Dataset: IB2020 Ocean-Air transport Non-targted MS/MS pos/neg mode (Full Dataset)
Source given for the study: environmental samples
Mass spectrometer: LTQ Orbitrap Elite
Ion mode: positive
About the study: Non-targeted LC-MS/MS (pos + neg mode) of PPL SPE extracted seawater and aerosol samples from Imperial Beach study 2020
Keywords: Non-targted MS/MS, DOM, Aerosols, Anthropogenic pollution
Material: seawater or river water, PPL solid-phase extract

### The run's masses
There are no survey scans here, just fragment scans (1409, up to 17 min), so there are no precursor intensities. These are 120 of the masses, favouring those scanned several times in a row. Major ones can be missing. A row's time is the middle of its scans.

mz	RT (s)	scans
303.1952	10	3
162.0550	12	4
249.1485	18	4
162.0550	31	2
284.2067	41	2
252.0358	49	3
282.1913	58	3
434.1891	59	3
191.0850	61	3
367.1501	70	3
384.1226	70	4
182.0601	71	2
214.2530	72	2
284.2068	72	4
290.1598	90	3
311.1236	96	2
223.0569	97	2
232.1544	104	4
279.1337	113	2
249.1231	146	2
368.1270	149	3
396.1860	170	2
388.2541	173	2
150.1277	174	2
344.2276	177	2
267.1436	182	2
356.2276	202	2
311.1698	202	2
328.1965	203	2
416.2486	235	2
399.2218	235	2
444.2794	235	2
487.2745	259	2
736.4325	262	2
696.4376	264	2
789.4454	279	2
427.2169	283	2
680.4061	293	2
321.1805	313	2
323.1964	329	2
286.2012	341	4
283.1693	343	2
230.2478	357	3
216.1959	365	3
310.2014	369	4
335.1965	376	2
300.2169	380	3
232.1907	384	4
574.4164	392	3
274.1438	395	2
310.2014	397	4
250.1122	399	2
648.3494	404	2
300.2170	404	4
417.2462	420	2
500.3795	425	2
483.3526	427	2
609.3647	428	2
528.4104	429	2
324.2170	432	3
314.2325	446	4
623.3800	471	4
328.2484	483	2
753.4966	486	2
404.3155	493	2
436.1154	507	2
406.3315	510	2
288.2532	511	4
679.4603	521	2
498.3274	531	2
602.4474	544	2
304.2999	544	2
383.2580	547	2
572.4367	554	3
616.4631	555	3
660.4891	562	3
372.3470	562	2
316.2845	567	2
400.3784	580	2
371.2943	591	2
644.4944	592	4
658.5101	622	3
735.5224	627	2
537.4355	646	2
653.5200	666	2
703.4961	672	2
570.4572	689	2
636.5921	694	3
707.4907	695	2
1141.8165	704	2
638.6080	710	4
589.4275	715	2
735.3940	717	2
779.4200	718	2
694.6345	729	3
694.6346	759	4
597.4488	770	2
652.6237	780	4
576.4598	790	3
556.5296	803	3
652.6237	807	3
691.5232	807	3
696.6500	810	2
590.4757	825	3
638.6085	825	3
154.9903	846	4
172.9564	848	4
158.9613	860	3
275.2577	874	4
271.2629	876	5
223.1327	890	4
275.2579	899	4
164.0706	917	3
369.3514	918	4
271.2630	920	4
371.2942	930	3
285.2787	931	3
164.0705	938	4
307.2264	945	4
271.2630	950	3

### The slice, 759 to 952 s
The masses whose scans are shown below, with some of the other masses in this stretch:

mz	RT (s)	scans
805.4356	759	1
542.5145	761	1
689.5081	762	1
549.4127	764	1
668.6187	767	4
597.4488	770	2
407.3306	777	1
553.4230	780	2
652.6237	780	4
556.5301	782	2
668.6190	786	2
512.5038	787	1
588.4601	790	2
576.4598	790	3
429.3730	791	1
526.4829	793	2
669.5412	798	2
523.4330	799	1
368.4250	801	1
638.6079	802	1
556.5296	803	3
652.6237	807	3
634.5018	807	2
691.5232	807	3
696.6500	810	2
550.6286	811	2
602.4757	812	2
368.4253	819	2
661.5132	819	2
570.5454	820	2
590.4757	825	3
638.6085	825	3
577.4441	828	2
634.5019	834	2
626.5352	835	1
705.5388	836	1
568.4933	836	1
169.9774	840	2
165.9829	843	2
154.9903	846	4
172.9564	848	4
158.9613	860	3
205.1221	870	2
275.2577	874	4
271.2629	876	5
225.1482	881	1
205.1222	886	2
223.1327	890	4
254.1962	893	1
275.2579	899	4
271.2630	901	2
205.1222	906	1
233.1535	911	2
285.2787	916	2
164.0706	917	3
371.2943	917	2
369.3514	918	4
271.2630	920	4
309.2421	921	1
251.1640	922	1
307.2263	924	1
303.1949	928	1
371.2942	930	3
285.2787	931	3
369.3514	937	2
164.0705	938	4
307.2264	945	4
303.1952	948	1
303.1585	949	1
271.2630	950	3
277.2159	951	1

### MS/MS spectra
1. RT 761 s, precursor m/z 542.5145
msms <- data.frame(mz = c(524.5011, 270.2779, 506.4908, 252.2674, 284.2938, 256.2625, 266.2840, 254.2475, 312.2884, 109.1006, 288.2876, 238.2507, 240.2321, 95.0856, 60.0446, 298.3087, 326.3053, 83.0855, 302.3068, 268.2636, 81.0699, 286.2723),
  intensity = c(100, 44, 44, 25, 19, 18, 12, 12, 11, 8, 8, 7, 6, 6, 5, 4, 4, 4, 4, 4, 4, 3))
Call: Likely formula C33H67NO4 ([M+H]+, ion C33H68NO4+). Confidence 0.96. Class: Sphingolipids.
Peaks: m/z 60.0446 C2H6NO+; m/z 95.0856 C7H11+; m/z 109.1006 C8H13+; m/z 238.2507 C16H32N+; m/z 252.2674 C17H34N+; m/z 256.2625 C16H34NO+; m/z 270.2779 C17H36NO+; m/z 284.2938 C18H38NO+; m/z 288.2876 C17H38NO2+; m/z 298.3087 C19H40NO+; m/z 312.2884 C19H38NO2+; m/z 506.4908 C33H64NO2+ loss of 2 H2O; m/z 524.5011 C33H66NO3+ loss of H2O

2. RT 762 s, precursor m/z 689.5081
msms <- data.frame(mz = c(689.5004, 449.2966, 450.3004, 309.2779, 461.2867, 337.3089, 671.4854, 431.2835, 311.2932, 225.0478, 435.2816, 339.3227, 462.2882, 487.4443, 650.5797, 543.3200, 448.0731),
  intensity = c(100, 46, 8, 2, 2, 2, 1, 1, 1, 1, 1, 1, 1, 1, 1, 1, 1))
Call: Likely formula C38H70N2O7 ([M+Na]+, ion C38H70N2NaO7+). Confidence 0.95. Class: Carboxylic acids and derivatives.
Peaks: m/z 309.2779 C20H37O2+; m/z 337.3089 C22H41O2+; m/z 449.2966 C23H42N2NaO5+; m/z 689.5004 precursor

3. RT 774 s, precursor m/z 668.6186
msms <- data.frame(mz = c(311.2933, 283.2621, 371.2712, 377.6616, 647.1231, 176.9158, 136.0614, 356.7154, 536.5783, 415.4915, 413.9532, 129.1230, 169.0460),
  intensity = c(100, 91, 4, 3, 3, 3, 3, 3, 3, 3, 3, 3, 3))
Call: The ion is C41H82NO5+. Confidence 0.96.
Peaks: m/z 283.2621 C18H35O2+; m/z 311.2933 C20H39O2+

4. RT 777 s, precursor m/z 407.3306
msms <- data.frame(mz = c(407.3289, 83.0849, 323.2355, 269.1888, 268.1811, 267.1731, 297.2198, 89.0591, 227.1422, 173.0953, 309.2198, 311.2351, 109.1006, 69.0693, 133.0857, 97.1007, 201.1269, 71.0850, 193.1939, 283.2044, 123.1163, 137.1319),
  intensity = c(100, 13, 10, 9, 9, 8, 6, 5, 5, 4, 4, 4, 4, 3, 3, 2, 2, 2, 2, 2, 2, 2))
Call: Likely formula C29H42O ([M+H]+, ion C29H43O+). Confidence 0.94. Class: Steroids and steroid derivatives.
Peaks: m/z 69.0693 C5H9+; m/z 71.0850 C5H11+; m/z 83.0849 C6H11+; m/z 97.1007 C7H13+; m/z 109.1006 C8H13+; m/z 123.1163 C9H15+; m/z 137.1319 C10H17+; m/z 173.0953 C12H13O+; m/z 193.1939 C14H25+; m/z 201.1269 C14H17O+; m/z 227.1422 C16H19O+; m/z 267.1731 C19H23O+; m/z 268.1811 C19H24O+•; m/z 269.1888 C19H25O+; m/z 283.2044 C20H27O+; m/z 297.2198 C21H29O+; m/z 309.2198 C22H29O+ loss of C7H14; m/z 311.2351 C22H31O+ loss of C7H12; m/z 323.2355 C23H31O+ loss of C6H12; m/z 407.3289 precursor
Chance of each structure for C29H42O [M+H]+: CCC(C=CC(C)C1CCC2C3=C(CCC21C)C1(C)CCC(=O)C=C1C=C3)C(C)C: 26%; other: 74%

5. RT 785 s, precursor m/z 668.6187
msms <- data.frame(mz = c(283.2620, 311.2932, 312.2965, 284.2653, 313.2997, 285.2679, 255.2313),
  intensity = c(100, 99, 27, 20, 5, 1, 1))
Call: Ion formula probably C41H82NO5+.
Peaks: m/z 283.2620 C18H35O2+; m/z 311.2932 C20H39O2+

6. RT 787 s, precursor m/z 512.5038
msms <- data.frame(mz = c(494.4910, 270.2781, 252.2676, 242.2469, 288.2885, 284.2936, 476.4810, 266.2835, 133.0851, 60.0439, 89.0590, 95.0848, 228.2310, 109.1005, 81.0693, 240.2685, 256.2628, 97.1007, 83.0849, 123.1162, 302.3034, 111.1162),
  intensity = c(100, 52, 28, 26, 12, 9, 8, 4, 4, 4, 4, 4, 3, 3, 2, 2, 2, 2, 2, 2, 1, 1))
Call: Likely formula C32H65NO3 ([M+H]+, ion C32H66NO3+). Confidence 0.99.
Peaks: m/z 60.0439 C2H6NO+; m/z 242.2469 C15H32NO+; m/z 252.2676 C17H34N+; m/z 266.2835 C18H36N+; m/z 270.2781 C17H36NO+; m/z 284.2936 C18H38NO+; m/z 288.2885 C17H38NO2+; m/z 476.4810 C32H62NO+ loss of 2 H2O; m/z 494.4910 C32H64NO2+ loss of H2O

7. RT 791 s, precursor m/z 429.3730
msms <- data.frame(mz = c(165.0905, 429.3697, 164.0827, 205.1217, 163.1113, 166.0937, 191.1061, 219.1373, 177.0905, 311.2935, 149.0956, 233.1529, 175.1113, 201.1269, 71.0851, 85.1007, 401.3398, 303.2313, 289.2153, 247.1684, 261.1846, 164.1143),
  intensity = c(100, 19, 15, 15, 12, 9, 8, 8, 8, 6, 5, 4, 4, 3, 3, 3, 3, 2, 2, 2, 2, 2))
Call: The ion is C29H49O2+. Confidence 0.98.
Peaks: m/z 149.0956 C10H13O+; m/z 163.1113 C11H15O+; m/z 164.0827 C10H12O2+•; m/z 165.0905 C10H13O2+; m/z 177.0905 C11H13O2+; m/z 191.1061 C12H15O2+; m/z 205.1217 C13H17O2+; m/z 219.1373 C14H19O2+; m/z 233.1529 C15H21O2+; m/z 311.2935 C20H39O2+; m/z 429.3697 precursor

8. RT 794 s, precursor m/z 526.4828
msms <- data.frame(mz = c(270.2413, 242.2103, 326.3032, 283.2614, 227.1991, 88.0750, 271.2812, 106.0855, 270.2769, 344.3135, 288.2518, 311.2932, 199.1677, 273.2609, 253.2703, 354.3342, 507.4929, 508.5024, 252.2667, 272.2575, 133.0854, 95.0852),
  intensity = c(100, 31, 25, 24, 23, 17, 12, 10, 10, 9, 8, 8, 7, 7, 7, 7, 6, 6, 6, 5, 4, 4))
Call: The ion is C32H64NO4+. Confidence 0.94. Class: Fatty Acyls.
Peaks: m/z 88.0750 C4H10NO+; m/z 106.0855 C4H12NO2+; m/z 199.1677 C12H23O2+; m/z 227.1991 C14H27O2+; m/z 242.2103 C14H28NO2+; m/z 252.2667 C17H34N+; m/z 270.2413 C16H32NO2+; m/z 270.2769 C17H36NO+; m/z 272.2575 C16H34NO2+; m/z 283.2614 C18H35O2+; m/z 288.2518 C16H34NO3+; m/z 311.2932 C20H39O2+; m/z 326.3032 C20H40NO2+; m/z 344.3135 C20H42NO3+; m/z 354.3342 C22H44NO2+

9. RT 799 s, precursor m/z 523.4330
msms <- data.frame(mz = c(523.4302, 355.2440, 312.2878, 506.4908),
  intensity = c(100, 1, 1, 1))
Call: The ion is C30H60NaO5+. This ion alone may not settle the call.

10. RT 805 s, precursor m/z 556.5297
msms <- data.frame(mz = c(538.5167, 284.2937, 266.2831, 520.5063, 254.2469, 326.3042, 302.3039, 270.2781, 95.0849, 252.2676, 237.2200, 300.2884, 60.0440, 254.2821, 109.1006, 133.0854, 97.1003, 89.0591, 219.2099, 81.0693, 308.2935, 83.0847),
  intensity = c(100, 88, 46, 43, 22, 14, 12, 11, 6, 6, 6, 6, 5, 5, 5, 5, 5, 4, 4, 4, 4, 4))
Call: [M+H]+ of Cer 34:0;O3, C34H69NO4. Confidence 0.90.
Peaks: m/z 60.0440 C2H6NO+; m/z 81.0693 C6H9+; m/z 95.0849 C7H11+; m/z 97.1003 C7H13+; m/z 109.1006 C8H13+; m/z 219.2099 C16H27+; m/z 237.2200 C16H29O+; m/z 252.2676 C17H34N+; m/z 254.2469 C16H32NO+; m/z 254.2821 C17H36N+; m/z 266.2831 C18H36N+; m/z 270.2781 C17H36NO+; m/z 284.2937 C18H38NO+; m/z 300.2884 C18H38NO2+; m/z 302.3039 C18H40NO2+; m/z 326.3042 C20H40NO2+; m/z 520.5063 C34H66NO2+ loss of 2 H2O; m/z 538.5167 C34H68NO3+ loss of H2O

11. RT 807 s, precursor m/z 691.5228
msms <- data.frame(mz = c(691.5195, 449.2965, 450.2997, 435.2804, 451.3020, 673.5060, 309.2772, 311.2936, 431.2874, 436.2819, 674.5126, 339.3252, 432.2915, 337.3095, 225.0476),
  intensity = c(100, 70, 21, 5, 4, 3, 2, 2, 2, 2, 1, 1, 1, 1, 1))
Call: Likely formula C38H72N2O7 ([M+Na]+, ion C38H72N2NaO7+). Confidence 0.92.
Peaks: m/z 435.2804 C22H40N2NaO5+; m/z 449.2965 C23H42N2NaO5+; m/z 691.5195 precursor
Chance of each structure for C38H72N2O7 [M+Na]+: CC(C)CCCCCCCCCCCC(=O)OC(CCCCCCCCCCCC(C)C)CC(=O)NCCC(=O)NC(CO)C(=O)O: 10%; COC(=O)C(CO)NC(=O)CNC(=O)CC(CCCCCCCCCCCC(C)C)OC(=O)CCCCCCCCCCCC(C)C (in silico): 10%; CC(C)CCCCCCCCCCCC(=O)OC(CCCCCCCCCCCC(C)C)CC(=O)NCC(=O)NC(C(=O)O)C(C)O: 4%; CC(C)CCCCCCCCCCCCC(CC(=O)NCC(=O)NC(CO)C(=O)O)OC(=O)CCCCCCCCCCCC(C)C (in silico): 3%; other: 73%

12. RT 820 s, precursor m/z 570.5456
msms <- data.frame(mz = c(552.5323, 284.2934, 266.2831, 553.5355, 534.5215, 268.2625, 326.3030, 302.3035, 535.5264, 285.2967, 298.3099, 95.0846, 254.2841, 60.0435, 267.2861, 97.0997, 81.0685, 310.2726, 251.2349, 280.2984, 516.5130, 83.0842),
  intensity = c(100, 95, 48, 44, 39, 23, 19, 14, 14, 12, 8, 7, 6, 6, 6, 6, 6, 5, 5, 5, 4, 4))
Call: A weak lead: Cer 35:0;O3, C35H71NO4, [M+H]+. Confidence 0.52.
Peaks: m/z 60.0435 C2H6NO+; m/z 81.0685 C6H9+; m/z 83.0842 C6H11+; m/z 95.0846 C7H11+; m/z 97.0997 C7H13+; m/z 251.2349 C17H31O+; m/z 266.2831 C18H36N+; m/z 268.2625 C17H34NO+; m/z 280.2984 C19H38N+; m/z 284.2934 C18H38NO+; m/z 302.3035 C18H40NO2+; m/z 310.2726 C19H36NO2+; m/z 326.3030 C20H40NO2+; m/z 534.5215 C35H68NO2+ loss of 2 H2O; m/z 552.5323 C35H70NO3+ loss of H2O

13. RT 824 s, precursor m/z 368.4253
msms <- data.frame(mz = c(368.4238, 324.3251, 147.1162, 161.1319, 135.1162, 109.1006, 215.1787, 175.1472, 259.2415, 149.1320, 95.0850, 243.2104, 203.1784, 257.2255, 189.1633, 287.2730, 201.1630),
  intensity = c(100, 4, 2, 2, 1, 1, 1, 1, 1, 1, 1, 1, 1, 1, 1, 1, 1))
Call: Ion formula probably C25H54N+. This spectrum alone may not be enough to confirm it.

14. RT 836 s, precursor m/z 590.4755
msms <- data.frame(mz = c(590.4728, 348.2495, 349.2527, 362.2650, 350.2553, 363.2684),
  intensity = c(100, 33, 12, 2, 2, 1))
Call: Likely formula C34H65NO5 ([M+Na]+, ion C34H65NNaO5+). Confidence 0.99. Class: Carboxylic acids and derivatives.
Peaks: m/z 348.2495 C19H35NNaO3+; m/z 362.2650 C20H37NNaO3+; m/z 590.4728 precursor

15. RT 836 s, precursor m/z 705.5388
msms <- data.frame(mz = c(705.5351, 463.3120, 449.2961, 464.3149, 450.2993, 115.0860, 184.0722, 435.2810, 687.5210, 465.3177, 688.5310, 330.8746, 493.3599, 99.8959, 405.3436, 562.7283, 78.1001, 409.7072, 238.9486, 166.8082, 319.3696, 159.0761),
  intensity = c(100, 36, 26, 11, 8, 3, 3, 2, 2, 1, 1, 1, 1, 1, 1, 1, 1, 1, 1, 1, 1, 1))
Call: [M+Na]+ of C39H74N2O7; a weak lead is CC(C)CCCCCCCCCCCCCC(=O)OC(CCCCCCCCCCCC(C)C)CC(=O)NCC(=O)NC(CO)C(=O)O or something close to it. Confidence 0.50.
Peaks: m/z 115.0860 C5H11N2O+; m/z 435.2810 C22H40N2NaO5+; m/z 449.2961 C23H42N2NaO5+; m/z 463.3120 C24H44N2NaO5+; m/z 705.5351 precursor

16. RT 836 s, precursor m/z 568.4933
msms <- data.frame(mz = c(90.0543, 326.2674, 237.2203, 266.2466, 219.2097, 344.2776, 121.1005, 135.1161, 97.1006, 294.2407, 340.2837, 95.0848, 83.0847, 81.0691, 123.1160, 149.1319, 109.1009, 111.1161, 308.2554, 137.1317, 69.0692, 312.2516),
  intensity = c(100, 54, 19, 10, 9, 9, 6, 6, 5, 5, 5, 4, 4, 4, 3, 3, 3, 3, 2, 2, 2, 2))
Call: The ion is C34H66NO5+. Confidence 1.00.
Peaks: m/z 83.0847 C6H11+; m/z 90.0543 C3H8NO2+; m/z 95.0848 C7H11+; m/z 97.1006 C7H13+; m/z 121.1005 C9H13+; m/z 135.1161 C10H15+; m/z 219.2097 C16H27+; m/z 237.2203 C16H29O+; m/z 266.2466 C17H32NO+; m/z 294.2407 C18H32NO2+; m/z 326.2674 C19H36NO3+; m/z 340.2837 C20H38NO3+; m/z 344.2776 C19H38NO4+

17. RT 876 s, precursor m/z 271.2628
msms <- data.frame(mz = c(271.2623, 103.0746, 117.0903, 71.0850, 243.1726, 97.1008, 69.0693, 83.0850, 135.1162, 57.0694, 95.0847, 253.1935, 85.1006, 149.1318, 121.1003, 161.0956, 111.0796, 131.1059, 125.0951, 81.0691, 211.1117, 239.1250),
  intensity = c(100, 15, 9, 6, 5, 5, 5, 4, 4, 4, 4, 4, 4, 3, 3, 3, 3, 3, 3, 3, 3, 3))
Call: Likely formula C17H34O2 ([M+H]+, ion C17H35O2+). Confidence 1.00.
Peaks: m/z 57.0694 C4H9+; m/z 69.0693 C5H9+; m/z 71.0850 C5H11+; m/z 81.0691 C6H9+; m/z 83.0850 C6H11+; m/z 85.1006 C6H13+; m/z 95.0847 C7H11+; m/z 97.1008 C7H13+; m/z 103.0746 C5H11O2+; m/z 111.0796 C7H11O+; m/z 117.0903 C6H13O2+; m/z 121.1003 C9H13+; m/z 125.0951 C8H13O+; m/z 131.1059 C7H15O2+; m/z 135.1162 C10H15+; m/z 149.1318 C11H17+; m/z 271.2623 precursor

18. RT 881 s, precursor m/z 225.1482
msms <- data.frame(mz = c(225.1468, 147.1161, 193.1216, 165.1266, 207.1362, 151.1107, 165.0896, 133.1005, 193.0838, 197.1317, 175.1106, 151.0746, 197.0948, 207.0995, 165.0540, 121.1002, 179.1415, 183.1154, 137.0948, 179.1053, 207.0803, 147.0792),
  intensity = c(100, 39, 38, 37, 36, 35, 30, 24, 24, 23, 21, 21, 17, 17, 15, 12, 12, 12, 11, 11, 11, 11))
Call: The ion is C13H21O3+. Confidence 1.00.
Peaks: m/z 121.1002 C9H13+; m/z 133.1005 C10H13+ loss of C3H8O3; m/z 137.0948 C9H13O+ loss of C4H8O2; m/z 147.0792 C10H11O+; m/z 147.1161 C11H15+ loss of C2H6O3; m/z 151.0746 C9H11O2+ loss of C4H10O; m/z 151.1107 C10H15O+ loss of C3H6O2; m/z 165.0896 C10H13O2+ loss of C3H8O; m/z 165.1266 C11H17O+ loss of C2H4O2; m/z 175.1106 C12H15O+; m/z 179.1053 C11H15O2+ loss of C2H6O; m/z 179.1415 C12H19O+ loss of CH2O2; m/z 193.1216 C12H17O2+ loss of CH4O; m/z 207.1362 C13H19O2+ loss of H2O; m/z 225.1468 precursor

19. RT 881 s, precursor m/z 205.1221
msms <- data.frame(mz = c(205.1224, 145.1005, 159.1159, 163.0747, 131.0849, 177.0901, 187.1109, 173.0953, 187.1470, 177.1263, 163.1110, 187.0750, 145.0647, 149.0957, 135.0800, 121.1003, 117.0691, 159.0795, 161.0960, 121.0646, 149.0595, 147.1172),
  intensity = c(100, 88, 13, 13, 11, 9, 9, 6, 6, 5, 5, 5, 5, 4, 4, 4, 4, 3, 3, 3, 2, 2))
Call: The ion is C13H17O2+. Confidence 1.00.
Peaks: m/z 117.0691 C9H9+ loss of C4H8O2; m/z 121.1003 C9H13+ loss of C4H4O2; m/z 131.0849 C10H11+ loss of C3H6O2; m/z 135.0800 C9H11O+ loss of C4H6O; m/z 145.0647 C10H9O+ loss of C3H8O; m/z 145.1005 C11H13+ loss of C2H4O2; m/z 149.0957 C10H13O+ loss of C3H4O; m/z 159.1159 C12H15+ loss of CH2O2; m/z 163.0747 C10H11O2+ loss of C3H6; m/z 163.1110 C11H15O+ loss of C2H2O; m/z 173.0953 C12H13O+ loss of CH4O; m/z 177.0901 C11H13O2+ loss of C2H4; m/z 177.1263 C12H17O+ loss of CO; m/z 187.1109 C13H15O+ loss of H2O; m/z 205.1224 precursor

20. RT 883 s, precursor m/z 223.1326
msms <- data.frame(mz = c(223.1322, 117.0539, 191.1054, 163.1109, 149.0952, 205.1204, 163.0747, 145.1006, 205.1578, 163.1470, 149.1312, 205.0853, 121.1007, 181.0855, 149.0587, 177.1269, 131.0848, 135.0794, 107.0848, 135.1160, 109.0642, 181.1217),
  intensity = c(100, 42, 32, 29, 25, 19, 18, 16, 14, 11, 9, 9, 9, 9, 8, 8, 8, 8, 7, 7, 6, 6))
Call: The ion is C13H19O3+. Confidence 0.99.
Peaks: m/z 107.0848 C8H11+; m/z 109.0642 C7H9O+; m/z 117.0539 C5H9O3+; m/z 121.1007 C9H13+; m/z 131.0848 C10H11+ loss of C3H8O3; m/z 135.0794 C9H11O+ loss of C4H8O2; m/z 135.1160 C10H15+ loss of C3H4O3; m/z 145.1006 C11H13+ loss of C2H6O3; m/z 149.0587 C9H9O2+ loss of C4H10O; m/z 149.0952 C10H13O+ loss of C3H6O2; m/z 149.1312 C11H17+ loss of C2H2O3; m/z 163.0747 C10H11O2+ loss of C3H8O; m/z 163.1109 C11H15O+ loss of C2H4O2; m/z 177.1269 C12H17O+ loss of CH2O2; m/z 181.0855 C10H13O3+ loss of C3H6; m/z 181.1217 C11H17O2+ loss of C2H2O; m/z 191.1054 C12H15O2+ loss of CH4O; m/z 205.1204 C13H17O2+ loss of H2O; m/z 223.1322 precursor

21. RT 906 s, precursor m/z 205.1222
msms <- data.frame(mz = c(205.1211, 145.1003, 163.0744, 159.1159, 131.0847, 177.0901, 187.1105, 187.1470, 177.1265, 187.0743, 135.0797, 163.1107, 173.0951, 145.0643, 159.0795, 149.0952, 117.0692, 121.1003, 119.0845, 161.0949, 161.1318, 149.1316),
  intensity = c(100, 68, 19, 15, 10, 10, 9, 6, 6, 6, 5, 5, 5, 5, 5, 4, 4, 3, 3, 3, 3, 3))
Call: The ion is C13H17O2+. Confidence 1.00.
Peaks: m/z 117.0692 C9H9+ loss of C4H8O2; m/z 119.0845 C9H11+ loss of C4H6O2; m/z 121.1003 C9H13+ loss of C4H4O2; m/z 131.0847 C10H11+ loss of C3H6O2; m/z 135.0797 C9H11O+ loss of C4H6O; m/z 145.0643 C10H9O+ loss of C3H8O; m/z 145.1003 C11H13+ loss of C2H4O2; m/z 149.0952 C10H13O+ loss of C3H4O; m/z 159.0795 C11H11O+ loss of C2H6O; m/z 159.1159 C12H15+ loss of CH2O2; m/z 163.0744 C10H11O2+ loss of C3H6; m/z 163.1107 C11H15O+ loss of C2H2O; m/z 173.0951 C12H13O+ loss of CH4O; m/z 177.0901 C11H13O2+ loss of C2H4; m/z 177.1265 C12H17O+ loss of CO; m/z 187.1105 C13H15O+ loss of H2O; m/z 205.1211 precursor

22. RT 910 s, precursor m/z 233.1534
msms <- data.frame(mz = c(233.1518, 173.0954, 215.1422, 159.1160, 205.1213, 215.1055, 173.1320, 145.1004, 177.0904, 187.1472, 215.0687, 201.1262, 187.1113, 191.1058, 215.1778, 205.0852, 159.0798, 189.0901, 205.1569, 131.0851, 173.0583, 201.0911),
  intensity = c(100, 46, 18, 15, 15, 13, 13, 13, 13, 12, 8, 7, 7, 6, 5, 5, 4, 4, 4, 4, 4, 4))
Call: The ion is C15H21O2+. Confidence 1.00.
Peaks: m/z 131.0851 C10H11+; m/z 145.1004 C11H13+ loss of C4H8O2; m/z 159.0798 C11H11O+ loss of C4H10O; m/z 159.1160 C12H15+ loss of C3H6O2; m/z 173.0954 C12H13O+ loss of C3H8O; m/z 173.1320 C13H17+ loss of C2H4O2; m/z 177.0904 C11H13O2+ loss of C4H8; m/z 187.1113 C13H15O+ loss of C2H6O; m/z 187.1472 C14H19+ loss of CH2O2; m/z 189.0901 C12H13O2+ loss of C3H8; m/z 191.1058 C12H15O2+ loss of C3H6; m/z 201.1262 C14H17O+ loss of CH4O; m/z 205.1213 C13H17O2+ loss of C2H4; m/z 205.1569 C14H21O+ loss of CO; m/z 215.1422 C15H19O+ loss of H2O; m/z 233.1518 precursor

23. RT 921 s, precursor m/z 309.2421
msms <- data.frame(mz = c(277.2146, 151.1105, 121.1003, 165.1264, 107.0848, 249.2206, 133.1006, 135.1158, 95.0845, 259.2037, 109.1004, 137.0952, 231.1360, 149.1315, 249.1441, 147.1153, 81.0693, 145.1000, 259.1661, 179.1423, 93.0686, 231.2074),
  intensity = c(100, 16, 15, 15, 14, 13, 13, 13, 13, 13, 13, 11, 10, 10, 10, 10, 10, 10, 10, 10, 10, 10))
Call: The ion is C19H33O3+. Confidence 0.99. Class: Fatty Acyls.
Peaks: m/z 81.0693 C6H9+; m/z 93.0686 C7H9+; m/z 95.0845 C7H11+; m/z 107.0848 C8H11+; m/z 109.1004 C8H13+; m/z 121.1003 C9H13+; m/z 133.1006 C10H13+; m/z 135.1158 C10H15+; m/z 137.0952 C9H13O+; m/z 145.1000 C11H13+; m/z 147.1153 C11H15+; m/z 149.1315 C11H17+; m/z 151.1105 C10H15O+; m/z 165.1264 C11H17O+; m/z 179.1423 C12H19O+; m/z 249.2206 C17H29O+ loss of C2H4O2; m/z 259.2037 C18H27O+; m/z 277.2146 C18H29O2+ loss of CH4O

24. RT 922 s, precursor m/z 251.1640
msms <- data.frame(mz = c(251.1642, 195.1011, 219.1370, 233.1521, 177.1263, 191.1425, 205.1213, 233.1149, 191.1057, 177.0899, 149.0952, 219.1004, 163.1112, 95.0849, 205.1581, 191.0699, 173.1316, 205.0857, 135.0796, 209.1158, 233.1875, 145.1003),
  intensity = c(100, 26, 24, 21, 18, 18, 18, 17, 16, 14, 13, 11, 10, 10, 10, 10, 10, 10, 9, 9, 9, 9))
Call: The ion is C15H23O3+. Confidence 1.00.
Peaks: m/z 95.0849 C7H11+; m/z 135.0796 C9H11O+; m/z 145.1003 C11H13+; m/z 149.0952 C10H13O+; m/z 163.1112 C11H15O+ loss of C4H8O2; m/z 173.1316 C13H17+ loss of C2H6O3; m/z 177.0899 C11H13O2+ loss of C4H10O; m/z 177.1263 C12H17O+ loss of C3H6O2; m/z 191.1057 C12H15O2+ loss of C3H8O; m/z 191.1425 C13H19O+ loss of C2H4O2; m/z 195.1011 C11H15O3+ loss of C4H8; m/z 205.1213 C13H17O2+ loss of C2H6O; m/z 205.1581 C14H21O+ loss of CH2O2; m/z 209.1158 C12H17O3+ loss of C3H6; m/z 219.1370 C14H19O2+ loss of CH4O; m/z 233.1521 C15H21O2+ loss of H2O; m/z 251.1642 precursor

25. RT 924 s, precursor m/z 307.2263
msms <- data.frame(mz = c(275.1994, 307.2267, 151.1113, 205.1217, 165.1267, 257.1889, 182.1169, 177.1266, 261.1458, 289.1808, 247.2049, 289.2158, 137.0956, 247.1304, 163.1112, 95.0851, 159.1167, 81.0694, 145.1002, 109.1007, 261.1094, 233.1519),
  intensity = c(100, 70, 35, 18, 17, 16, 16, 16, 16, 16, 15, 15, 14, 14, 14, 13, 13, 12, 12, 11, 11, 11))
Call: The ion is C19H31O3+. Confidence 1.00.
Peaks: m/z 81.0694 C6H9+; m/z 95.0851 C7H11+; m/z 109.1007 C8H13+; m/z 137.0956 C9H13O+; m/z 145.1002 C11H13+; m/z 151.1113 C10H15O+; m/z 159.1167 C12H15+; m/z 163.1112 C11H15O+; m/z 165.1267 C11H17O+; m/z 177.1266 C12H17O+; m/z 205.1217 C13H17O2+; m/z 233.1519 C15H21O2+ loss of C4H10O; m/z 247.2049 C17H27O+ loss of C2H4O2; m/z 257.1889 C18H25O+; m/z 275.1994 C18H27O2+ loss of CH4O; m/z 307.2267 precursor

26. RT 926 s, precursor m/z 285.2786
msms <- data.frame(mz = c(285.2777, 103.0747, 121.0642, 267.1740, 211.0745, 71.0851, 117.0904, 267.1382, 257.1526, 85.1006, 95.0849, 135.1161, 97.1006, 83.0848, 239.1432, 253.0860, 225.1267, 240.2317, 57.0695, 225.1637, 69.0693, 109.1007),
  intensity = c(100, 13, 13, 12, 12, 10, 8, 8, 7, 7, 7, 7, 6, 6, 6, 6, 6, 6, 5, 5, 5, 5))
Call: Likely formula C18H36O2 ([M+H]+, ion C18H37O2+).

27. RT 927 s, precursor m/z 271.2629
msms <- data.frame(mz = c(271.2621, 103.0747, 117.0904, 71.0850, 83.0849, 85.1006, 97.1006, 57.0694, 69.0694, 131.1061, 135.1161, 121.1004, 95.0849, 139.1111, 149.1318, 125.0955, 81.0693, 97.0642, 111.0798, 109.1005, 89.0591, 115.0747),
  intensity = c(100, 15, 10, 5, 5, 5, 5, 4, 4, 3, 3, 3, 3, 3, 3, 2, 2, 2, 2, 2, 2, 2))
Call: Likely formula C17H34O2 ([M+H]+, ion C17H35O2+). Confidence 0.97. Class: Fatty Acyls.
Peaks: m/z 57.0694 C4H9+; m/z 69.0694 C5H9+; m/z 71.0850 C5H11+; m/z 81.0693 C6H9+; m/z 83.0849 C6H11+; m/z 85.1006 C6H13+; m/z 95.0849 C7H11+; m/z 97.0642 C6H9O+; m/z 97.1006 C7H13+; m/z 103.0747 C5H11O2+; m/z 109.1005 C8H13+; m/z 111.0798 C7H11O+; m/z 115.0747 C6H11O2+; m/z 117.0904 C6H13O2+; m/z 121.1004 C9H13+; m/z 125.0955 C8H13O+; m/z 131.1061 C7H15O2+; m/z 135.1161 C10H15+; m/z 139.1111 C9H15O+; m/z 149.1318 C11H17+; m/z 271.2621 precursor
Chance of each structure for C17H34O2 [M+H]+: Methyl hexadecanoate, CCCCCCCCCCCCCCCC(=O)OC: 25%; other: 75%

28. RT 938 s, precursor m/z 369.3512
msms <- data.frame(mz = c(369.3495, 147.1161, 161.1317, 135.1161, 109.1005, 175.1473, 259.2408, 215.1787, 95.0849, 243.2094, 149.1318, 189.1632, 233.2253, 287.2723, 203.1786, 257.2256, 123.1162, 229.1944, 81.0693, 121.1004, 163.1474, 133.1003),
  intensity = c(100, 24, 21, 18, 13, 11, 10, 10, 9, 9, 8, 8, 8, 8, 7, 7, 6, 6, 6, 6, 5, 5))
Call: The ion is C27H45+. Confidence 1.00. Class: Steroids and steroid derivatives.
Peaks: m/z 81.0693 C6H9+; m/z 95.0849 C7H11+; m/z 109.1005 C8H13+; m/z 121.1004 C9H13+; m/z 123.1162 C9H15+; m/z 133.1003 C10H13+; m/z 135.1161 C10H15+; m/z 147.1161 C11H15+; m/z 149.1318 C11H17+; m/z 161.1317 C12H17+; m/z 163.1474 C12H19+; m/z 175.1473 C13H19+; m/z 189.1632 C14H21+; m/z 203.1786 C15H23+; m/z 215.1787 C16H23+; m/z 229.1944 C17H25+; m/z 233.2253 C17H29+; m/z 243.2094 C18H27+; m/z 257.2256 C19H29+; m/z 259.2408 C19H31+; m/z 287.2723 C21H35+ loss of C6H10; m/z 369.3495 precursor

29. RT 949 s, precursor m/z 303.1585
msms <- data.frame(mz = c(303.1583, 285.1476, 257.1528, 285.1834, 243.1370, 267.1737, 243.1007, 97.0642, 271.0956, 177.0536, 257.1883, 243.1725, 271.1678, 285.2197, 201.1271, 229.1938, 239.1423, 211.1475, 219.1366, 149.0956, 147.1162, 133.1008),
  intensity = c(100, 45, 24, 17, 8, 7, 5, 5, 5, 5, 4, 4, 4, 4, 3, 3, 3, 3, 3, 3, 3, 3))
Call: The ion is C18H23O4+. Possibly formed in the source. Confidence 0.99.
Peaks: m/z 97.0642 C6H9O+; m/z 133.1008 C10H13+; m/z 147.1162 C11H15+; m/z 149.0956 C10H13O+; m/z 177.0536 C10H9O3+; m/z 201.1271 C14H17O+; m/z 211.1475 C16H19+ loss of C2H4O4; m/z 219.1366 C14H19O2+ loss of C4H4O2; m/z 239.1423 C17H19O+ loss of CH2O2 + H2O; m/z 243.1007 C15H15O3+ loss of C3H8O; m/z 243.1370 C16H19O2+ loss of C2H4O2; m/z 257.1528 C17H21O2+ loss of CH2O2; m/z 285.1476 C18H21O3+ loss of H2O; m/z 303.1583 precursor

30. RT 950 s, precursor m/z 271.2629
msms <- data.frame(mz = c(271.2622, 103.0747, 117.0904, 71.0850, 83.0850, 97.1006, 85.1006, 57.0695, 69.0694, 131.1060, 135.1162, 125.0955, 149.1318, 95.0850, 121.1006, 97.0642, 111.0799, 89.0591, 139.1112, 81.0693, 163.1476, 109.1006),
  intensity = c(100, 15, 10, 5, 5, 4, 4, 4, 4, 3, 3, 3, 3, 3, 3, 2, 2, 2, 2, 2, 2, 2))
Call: Likely formula C17H34O2 ([M+H]+, ion C17H35O2+). Confidence 0.97.
Peaks: m/z 57.0695 C4H9+; m/z 69.0694 C5H9+; m/z 71.0850 C5H11+; m/z 81.0693 C6H9+; m/z 83.0850 C6H11+; m/z 85.1006 C6H13+; m/z 95.0850 C7H11+; m/z 97.0642 C6H9O+; m/z 97.1006 C7H13+; m/z 103.0747 C5H11O2+; m/z 109.1006 C8H13+; m/z 111.0799 C7H11O+; m/z 117.0904 C6H13O2+; m/z 121.1006 C9H13+; m/z 125.0955 C8H13O+; m/z 131.1060 C7H15O2+; m/z 135.1162 C10H15+; m/z 139.1112 C9H15O+; m/z 149.1318 C11H17+; m/z 271.2622 precursor
Chance of each structure for C17H34O2 [M+H]+: Methyl hexadecanoate, CCCCCCCCCCCCCCCC(=O)OC: 25%; other: 75%

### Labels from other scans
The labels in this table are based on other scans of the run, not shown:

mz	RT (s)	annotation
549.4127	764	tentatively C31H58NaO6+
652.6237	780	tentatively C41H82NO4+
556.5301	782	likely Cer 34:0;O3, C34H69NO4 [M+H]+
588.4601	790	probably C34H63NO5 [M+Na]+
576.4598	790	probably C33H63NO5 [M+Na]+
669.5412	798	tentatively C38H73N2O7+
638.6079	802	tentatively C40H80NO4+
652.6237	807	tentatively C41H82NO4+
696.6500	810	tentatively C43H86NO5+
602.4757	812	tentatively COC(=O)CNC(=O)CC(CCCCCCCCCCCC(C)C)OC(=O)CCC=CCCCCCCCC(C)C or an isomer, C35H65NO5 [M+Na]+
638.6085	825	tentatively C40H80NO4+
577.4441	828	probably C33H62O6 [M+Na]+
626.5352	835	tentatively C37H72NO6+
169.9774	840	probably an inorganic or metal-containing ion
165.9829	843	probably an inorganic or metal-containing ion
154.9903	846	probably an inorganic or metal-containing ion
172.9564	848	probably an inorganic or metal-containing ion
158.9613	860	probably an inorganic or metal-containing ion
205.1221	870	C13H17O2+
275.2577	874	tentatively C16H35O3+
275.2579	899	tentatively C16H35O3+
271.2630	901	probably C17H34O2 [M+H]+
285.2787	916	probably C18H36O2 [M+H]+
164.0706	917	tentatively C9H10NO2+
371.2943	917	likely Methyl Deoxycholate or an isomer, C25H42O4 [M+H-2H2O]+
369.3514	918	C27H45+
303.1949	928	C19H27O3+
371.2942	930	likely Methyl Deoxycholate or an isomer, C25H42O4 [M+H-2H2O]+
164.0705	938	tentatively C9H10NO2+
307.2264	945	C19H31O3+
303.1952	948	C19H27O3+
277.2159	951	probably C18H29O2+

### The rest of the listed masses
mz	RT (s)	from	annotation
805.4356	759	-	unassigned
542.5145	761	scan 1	probably C33H67NO4 [M+H]+
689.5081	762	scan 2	probably C38H70N2O7 [M+Na]+
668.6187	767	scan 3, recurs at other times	C41H82NO5+ (perhaps background, or a peak's tail)
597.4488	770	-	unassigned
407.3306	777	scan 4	probably C29H42O [M+H]+
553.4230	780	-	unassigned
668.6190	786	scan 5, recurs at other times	tentatively C41H82NO5+ (perhaps background, or a peak's tail)
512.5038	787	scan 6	probably C32H65NO3 [M+H]+
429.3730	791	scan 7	C29H49O2+
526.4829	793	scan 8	C32H64NO4+
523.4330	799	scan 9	probably C30H60NaO5+
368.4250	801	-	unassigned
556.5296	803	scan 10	Cer 34:0;O3, C34H69NO4 [M+H]+
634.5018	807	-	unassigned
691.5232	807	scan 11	probably C38H72N2O7 [M+Na]+
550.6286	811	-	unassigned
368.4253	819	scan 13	tentatively C25H54N+
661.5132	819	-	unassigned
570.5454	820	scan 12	tentatively Cer 35:0;O3, C35H71NO4 [M+H]+
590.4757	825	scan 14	probably C34H65NO5 [M+Na]+
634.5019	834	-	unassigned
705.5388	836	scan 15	tentatively CC(C)CCCCCCCCCCCCCC(=O)OC(CCCCCCCCCCCC(C)C)CC(=O)NCC(=O)NC(CO)C(=O)O or an isomer, C39H74N2O7 [M+Na]+
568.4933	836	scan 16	C34H66NO5+
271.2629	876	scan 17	probably C17H34O2 [M+H]+
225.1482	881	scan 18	C13H21O3+
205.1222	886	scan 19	C13H17O2+
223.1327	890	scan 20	C13H19O3+
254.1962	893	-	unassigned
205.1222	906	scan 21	C13H17O2+
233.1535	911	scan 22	C15H21O2+
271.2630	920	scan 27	probably C17H34O2 [M+H]+
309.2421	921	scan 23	C19H33O3+
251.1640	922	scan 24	C15H23O3+
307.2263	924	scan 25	C19H31O3+
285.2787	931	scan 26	probably C18H36O2 [M+H]+
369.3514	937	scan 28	C27H45+
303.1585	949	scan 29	C18H23O4+
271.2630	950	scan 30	probably C17H34O2 [M+H]+